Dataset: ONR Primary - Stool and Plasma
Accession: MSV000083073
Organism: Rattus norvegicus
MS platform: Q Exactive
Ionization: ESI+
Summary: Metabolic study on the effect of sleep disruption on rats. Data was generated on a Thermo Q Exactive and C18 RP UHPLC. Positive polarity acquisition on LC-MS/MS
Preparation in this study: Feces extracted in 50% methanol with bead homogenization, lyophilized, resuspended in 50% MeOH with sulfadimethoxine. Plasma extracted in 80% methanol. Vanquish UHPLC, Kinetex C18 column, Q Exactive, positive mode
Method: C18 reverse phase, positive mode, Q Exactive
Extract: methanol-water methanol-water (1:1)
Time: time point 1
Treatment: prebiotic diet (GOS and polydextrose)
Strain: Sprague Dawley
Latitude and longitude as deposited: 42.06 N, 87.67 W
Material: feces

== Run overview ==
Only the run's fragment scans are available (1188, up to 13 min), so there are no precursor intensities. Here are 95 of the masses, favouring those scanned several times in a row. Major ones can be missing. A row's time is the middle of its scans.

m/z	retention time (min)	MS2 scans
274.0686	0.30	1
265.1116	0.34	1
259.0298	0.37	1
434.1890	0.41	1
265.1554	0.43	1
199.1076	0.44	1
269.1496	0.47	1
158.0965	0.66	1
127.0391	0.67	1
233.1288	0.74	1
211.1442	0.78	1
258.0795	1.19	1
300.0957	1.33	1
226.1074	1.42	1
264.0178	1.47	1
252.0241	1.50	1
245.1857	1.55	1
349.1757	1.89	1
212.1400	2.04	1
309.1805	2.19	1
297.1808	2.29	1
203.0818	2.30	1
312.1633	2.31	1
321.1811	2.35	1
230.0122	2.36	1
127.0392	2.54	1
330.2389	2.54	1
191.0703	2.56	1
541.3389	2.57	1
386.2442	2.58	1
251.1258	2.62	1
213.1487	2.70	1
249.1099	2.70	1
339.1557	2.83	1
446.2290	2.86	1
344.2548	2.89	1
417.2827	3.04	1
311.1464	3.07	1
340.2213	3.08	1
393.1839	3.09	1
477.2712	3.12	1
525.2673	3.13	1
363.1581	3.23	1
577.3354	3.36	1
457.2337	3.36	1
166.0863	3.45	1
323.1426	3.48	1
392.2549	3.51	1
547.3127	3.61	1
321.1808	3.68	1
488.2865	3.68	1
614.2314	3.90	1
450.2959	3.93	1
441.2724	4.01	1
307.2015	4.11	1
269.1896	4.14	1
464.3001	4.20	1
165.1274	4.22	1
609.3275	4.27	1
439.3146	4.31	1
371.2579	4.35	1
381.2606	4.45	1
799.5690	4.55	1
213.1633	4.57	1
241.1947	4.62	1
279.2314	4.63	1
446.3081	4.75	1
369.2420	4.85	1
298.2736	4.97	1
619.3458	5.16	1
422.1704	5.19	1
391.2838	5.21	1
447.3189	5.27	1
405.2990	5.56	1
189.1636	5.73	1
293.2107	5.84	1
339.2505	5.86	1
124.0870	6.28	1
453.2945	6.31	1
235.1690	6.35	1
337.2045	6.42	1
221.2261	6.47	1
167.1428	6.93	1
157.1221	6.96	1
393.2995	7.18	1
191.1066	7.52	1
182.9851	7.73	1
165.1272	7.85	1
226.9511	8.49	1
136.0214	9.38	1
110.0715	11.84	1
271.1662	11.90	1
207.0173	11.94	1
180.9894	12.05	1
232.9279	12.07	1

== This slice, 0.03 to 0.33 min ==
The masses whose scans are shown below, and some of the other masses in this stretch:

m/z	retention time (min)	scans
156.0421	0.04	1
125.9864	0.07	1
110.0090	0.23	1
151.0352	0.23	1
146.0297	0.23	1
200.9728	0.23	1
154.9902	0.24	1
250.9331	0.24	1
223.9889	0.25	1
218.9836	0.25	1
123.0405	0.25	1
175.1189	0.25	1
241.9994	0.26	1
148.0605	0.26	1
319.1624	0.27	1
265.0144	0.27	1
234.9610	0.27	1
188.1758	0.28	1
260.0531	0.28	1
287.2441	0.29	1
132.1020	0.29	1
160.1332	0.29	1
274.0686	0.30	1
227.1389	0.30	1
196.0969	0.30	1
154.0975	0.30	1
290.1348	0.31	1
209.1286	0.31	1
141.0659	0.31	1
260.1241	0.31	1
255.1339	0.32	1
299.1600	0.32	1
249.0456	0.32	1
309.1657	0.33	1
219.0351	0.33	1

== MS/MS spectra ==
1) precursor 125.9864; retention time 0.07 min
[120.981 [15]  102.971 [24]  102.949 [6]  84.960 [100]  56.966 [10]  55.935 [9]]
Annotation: Probably not a sample metabolite as such: calcium adduct ion, CaC3H4NO2+. Estimated probability 0.65.

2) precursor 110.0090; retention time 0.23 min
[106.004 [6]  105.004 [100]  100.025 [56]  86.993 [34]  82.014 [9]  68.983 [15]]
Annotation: Probably not a sample metabolite as such: magnesium adduct ion, MgC3H4NO2+. Estimated probability 0.96.

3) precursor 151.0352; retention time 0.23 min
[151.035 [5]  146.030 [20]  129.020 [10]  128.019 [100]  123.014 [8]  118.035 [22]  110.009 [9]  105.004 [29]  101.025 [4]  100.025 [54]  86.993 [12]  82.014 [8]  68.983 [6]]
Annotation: Probably not a sample metabolite as such: magnesium adduct ion, MgC5H7N2O2+. Estimated probability 0.79.

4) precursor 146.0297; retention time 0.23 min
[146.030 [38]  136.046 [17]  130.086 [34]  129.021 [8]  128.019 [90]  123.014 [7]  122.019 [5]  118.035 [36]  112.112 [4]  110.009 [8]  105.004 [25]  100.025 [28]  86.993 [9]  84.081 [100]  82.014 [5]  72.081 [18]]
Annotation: Probably not a sample metabolite as such: magnesium adduct ion, MgC3H8NO4+. Estimated probability 0.67.

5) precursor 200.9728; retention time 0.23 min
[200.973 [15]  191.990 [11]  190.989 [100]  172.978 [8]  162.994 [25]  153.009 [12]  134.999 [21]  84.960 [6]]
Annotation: Probably not a sample metabolite as such: calcium adduct ion, CaC8H3NO3+. Estimated probability 0.88.

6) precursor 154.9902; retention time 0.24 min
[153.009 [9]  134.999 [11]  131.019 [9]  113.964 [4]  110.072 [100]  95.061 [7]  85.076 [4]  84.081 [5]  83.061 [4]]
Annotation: Reads as inorganic or metal-containing ion. This scan alone may not settle the call. Estimated probability 0.78.

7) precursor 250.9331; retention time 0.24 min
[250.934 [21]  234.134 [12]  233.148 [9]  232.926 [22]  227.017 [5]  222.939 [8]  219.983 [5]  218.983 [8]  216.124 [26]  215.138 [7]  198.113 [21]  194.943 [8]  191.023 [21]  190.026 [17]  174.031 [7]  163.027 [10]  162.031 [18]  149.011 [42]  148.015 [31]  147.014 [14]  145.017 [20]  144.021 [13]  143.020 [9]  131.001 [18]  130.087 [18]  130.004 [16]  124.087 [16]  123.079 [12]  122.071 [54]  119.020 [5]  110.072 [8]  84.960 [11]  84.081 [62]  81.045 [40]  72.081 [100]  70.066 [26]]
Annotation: No confident match or formula.

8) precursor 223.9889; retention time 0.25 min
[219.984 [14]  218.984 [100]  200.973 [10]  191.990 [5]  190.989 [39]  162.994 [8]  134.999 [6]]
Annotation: Reads as metal adduct ion. Estimated probability 0.58.

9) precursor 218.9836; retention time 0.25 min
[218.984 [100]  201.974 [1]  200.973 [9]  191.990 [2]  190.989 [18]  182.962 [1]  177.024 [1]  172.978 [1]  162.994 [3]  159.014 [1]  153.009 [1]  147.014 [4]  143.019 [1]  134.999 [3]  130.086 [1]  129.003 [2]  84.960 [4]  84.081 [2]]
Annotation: Reads as inorganic or metal-containing ion. This scan alone may not settle the call. Estimated probability 0.78.

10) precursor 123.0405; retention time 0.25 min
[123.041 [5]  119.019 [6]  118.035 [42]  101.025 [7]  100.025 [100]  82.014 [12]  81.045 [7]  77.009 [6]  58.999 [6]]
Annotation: Probably not a sample metabolite as such: magnesium adduct ion, MgC4H7N2O+. Estimated probability 0.89.

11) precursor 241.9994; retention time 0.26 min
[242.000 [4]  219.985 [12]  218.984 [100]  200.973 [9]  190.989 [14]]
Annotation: Reads as inorganic or metal-containing ion. Estimated probability 0.80.

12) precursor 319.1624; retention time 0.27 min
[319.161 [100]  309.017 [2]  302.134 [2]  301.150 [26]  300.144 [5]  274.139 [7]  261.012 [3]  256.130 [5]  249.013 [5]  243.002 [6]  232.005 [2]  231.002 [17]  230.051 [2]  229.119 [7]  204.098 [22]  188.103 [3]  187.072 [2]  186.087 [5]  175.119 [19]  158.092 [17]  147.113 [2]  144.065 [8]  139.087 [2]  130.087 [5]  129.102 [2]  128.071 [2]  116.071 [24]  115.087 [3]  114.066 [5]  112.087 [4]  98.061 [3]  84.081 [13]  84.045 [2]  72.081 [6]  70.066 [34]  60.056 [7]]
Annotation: Ion C12H23N4O6+, likely [M+H]+ of C12H22N4O6; structure open. Estimated probability 0.84. Likely class: Carboxylic acids and derivatives.
Ranked candidates for C12H22N4O6 [M+H]+: Imidazolone A, NC(CCCN=C1NC(=O)C(CC(O)C(O)CO)N1)C(=O)O 32%; NC1=NC(CC(O)C(O)CO)C(=O)N1CCCC(N)C(=O)O 9%; N=C1NC(=O)C(CC(O)C(O)CO)N1CCCC(N)C(=O)O 7%; CC1(O)NC(=NCCCC(N)C(=O)O)NC(C)(C(=O)O)C1O 4%; not listed 48%
Assigned peaks: 70.066: C4H8N+; 72.081: C4H10N+; 84.045: C4H6NO+; 84.081: C5H10N+; 98.061: C5H8NO+; 112.087: C5H10N3+; 114.066: C4H8N3O+; 115.087: C5H11N2O+; 116.071: C5H10NO2+; 128.071: C6H10NO2+; 129.102: C6H13N2O+; 130.087: C6H12NO2+; 139.087: C7H11N2O+; 144.065: C6H10NO3+; 147.113: C6H15N2O2+; 158.092: C6H12N3O2+; 175.119: C6H15N4O2+; 186.087: C7H12N3O3+; 187.072: C7H11N2O4+; 188.103: C7H14N3O3+; 204.098: C7H14N3O4+; 229.119: C10H17N2O4+; 256.130: C11H18N3O4+; 274.139: C11H20N3O5+; 300.144: C12H20N4O5+•; 301.150: C12H21N4O5+; 302.134: C12H20N3O6+; 319.161: C12H23N4O6+ (precursor)

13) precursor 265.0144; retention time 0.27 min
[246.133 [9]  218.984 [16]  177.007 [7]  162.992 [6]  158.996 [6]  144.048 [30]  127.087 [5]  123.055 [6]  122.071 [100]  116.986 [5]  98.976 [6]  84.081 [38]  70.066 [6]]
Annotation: Low-mass fragments fit 123.055 C6H7N2O+, 70.066 C4H8N+.

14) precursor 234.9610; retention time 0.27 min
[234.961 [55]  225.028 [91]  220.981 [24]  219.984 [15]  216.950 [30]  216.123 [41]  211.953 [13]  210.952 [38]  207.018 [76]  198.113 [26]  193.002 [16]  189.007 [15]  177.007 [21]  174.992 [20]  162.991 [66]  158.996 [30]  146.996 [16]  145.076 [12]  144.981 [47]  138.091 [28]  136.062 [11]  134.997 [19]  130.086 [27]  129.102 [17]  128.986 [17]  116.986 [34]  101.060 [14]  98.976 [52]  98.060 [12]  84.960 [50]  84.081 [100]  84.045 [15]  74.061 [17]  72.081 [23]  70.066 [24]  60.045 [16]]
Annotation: Reads as inorganic or metal-containing ion. This scan alone may not settle the call. Estimated probability 0.78.

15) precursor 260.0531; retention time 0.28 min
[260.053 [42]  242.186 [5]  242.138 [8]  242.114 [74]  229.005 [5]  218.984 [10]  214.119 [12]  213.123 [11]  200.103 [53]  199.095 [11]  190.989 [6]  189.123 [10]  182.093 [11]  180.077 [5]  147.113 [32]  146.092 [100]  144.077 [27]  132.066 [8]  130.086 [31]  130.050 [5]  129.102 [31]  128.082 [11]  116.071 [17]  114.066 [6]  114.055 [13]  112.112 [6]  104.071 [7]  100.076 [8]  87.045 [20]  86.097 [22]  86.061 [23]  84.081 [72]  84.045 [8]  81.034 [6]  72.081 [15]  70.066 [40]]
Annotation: Tentative composition C6H15NO8P+. This spectrum alone may not be enough to confirm it.

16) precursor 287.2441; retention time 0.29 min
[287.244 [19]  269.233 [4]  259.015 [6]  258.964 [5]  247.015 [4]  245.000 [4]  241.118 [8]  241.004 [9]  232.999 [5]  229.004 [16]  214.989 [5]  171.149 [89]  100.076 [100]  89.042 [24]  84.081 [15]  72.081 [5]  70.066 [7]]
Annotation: [M+H]+ of C14H30N4O2; best candidate, uncertain: N1,N12-Diacetylspermine, CC(=O)NCCCNCCCCNCCCNC(C)=O. Estimated probability 0.65.
Ranked candidates for C14H30N4O2 [M+H]+: N1,N12-Diacetylspermine, CC(=O)NCCCNCCCCNCCCNC(C)=O 65%; not listed 35%
Assigned peaks: 70.066: C4H8N+; 72.081: C4H10N+; 84.081: C5H10N+; 100.076: C5H10NO+; 171.149: C9H19N2O+; 269.233: C14H29N4O+; 287.244: C14H31N4O2+ (precursor)

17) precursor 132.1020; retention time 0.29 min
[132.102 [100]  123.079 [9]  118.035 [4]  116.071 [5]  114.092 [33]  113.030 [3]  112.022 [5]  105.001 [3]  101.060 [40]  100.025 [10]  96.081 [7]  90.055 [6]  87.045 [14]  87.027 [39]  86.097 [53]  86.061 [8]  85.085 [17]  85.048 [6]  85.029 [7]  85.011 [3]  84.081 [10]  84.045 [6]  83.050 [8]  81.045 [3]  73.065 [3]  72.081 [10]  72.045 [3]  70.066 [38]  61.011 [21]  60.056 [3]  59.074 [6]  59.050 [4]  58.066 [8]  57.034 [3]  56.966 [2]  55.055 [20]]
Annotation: Ion C6H14NO2+, likely [M+H]+ of C6H13NO2; structure open. Estimated probability 0.90.
Assigned peaks: 55.055: C4H7+; 57.034: C3H5O+; 58.066: C3H8N+; 59.050: C3H7O+; 70.066: C4H8N+; 72.045: C3H6NO+; 72.081: C4H10N+; 73.065: C4H9O+; 83.050: C5H7O+; 84.045: C4H6NO+; 84.081: C5H10N+; 86.061: C4H8NO+; 86.097: C5H12N+; 87.045: C4H7O2+; 90.055: C3H8NO2+; 96.081: C6H10N+; 101.060: C5H9O2+; 114.092: C6H12NO+; 116.071: C5H10NO2+; 132.102: C6H14NO2+ (precursor)

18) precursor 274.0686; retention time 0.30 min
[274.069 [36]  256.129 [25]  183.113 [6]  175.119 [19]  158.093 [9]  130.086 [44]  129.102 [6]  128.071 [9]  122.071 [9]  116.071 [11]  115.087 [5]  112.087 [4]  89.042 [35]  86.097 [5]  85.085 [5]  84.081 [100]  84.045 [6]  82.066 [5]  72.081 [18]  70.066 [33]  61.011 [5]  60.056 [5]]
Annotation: Low-mass fragments fit 158.093 C6H12N3O2+, 130.086 C6H12NO2+, 129.102 C6H13N2O+, 128.071 C6H10NO2+, 122.071 C6H8N3+, 116.071 C5H10NO2+, 84.081 C5H10N+, 84.045 C4H6NO+, 72.081 C4H10N+, 70.066 C4H8N+. Possible markers: 84.081 (lysine or pipecolate immonium), 70.066 (proline immonium).

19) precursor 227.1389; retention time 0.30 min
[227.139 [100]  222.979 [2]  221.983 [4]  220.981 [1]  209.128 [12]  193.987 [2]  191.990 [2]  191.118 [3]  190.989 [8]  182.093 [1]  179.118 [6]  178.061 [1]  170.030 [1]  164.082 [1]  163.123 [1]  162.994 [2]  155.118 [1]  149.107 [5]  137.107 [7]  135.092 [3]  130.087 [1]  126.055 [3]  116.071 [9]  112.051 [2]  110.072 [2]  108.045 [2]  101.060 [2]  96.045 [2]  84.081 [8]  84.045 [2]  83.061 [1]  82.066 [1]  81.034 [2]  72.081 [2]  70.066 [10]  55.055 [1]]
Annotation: Ion C11H19N2O3+, likely [M+H]+ of C11H18N2O3; structure open. This scan alone may not settle the call. Estimated probability 0.73.
Assigned peaks: 55.055: C4H7+; 70.066: C4H8N+; 72.081: C4H10N+; 81.034: C5H5O+; 82.066: C5H8N+; 83.061: C4H7N2+; 84.045: C4H6NO+; 84.081: C5H10N+; 96.045: C5H6NO+; 101.060: C5H9O2+; 108.045: C6H6NO+; 116.071: C5H10NO2+; 126.055: C6H8NO2+; 130.087: C6H12NO2+; 135.092: C8H11N2+; 137.107: C8H13N2+; 149.107: C9H13N2+; 155.118: C8H15N2O+; 163.123: C10H15N2+; 179.118: C10H15N2O+; 191.118: C11H15N2O+; 209.128: C11H17N2O2+; 227.139: C11H19N2O3+ (precursor)

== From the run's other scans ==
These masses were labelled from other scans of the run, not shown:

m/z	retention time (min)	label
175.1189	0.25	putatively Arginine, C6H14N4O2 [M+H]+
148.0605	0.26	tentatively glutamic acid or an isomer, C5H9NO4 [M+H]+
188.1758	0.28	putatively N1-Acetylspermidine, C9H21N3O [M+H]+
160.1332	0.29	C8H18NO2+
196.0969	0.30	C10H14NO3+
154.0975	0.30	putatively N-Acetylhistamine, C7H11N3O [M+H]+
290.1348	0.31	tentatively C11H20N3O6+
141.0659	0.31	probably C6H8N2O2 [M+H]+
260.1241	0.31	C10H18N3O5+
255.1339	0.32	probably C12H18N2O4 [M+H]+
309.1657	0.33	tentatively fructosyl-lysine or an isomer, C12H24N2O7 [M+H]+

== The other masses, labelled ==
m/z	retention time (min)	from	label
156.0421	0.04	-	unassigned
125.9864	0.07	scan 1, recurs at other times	probably a calcium adduct ion (perhaps background, or a peak's tail)
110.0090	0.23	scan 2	probably a magnesium adduct ion
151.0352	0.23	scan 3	probably a magnesium adduct ion
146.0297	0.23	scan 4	probably a magnesium adduct ion
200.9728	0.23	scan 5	probably a calcium adduct ion
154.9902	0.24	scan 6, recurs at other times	probably an inorganic or metal-containing ion (perhaps background, or a peak's tail)
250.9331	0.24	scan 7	unassigned
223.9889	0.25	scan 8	probably a metal adduct ion
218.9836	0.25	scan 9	probably an inorganic or metal-containing ion
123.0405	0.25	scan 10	probably a magnesium adduct ion
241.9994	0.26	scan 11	probably an inorganic or metal-containing ion
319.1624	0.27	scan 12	probably C12H22N4O6 [M+H]+
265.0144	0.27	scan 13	unassigned
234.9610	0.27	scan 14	probably an inorganic or metal-containing ion
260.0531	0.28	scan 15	tentatively C6H15NO8P+
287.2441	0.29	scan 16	tentatively N1,N12-Diacetylspermine, C14H30N4O2 [M+H]+
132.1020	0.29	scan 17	probably C6H13NO2 [M+H]+
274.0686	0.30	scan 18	unassigned
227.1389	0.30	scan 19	probably C11H18N2O3 [M+H]+
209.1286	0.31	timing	probably [M+H-H2O]+ of the molecule that gives 227.1389 (C11H18N2O3)
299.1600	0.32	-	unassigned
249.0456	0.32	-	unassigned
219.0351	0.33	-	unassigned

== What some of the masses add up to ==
- At 0.30 min, 2 masses probably come from one molecule, C11H18N2O3: 227.1389 [M+H]+ and 209.1286 [M+H-H2O]+.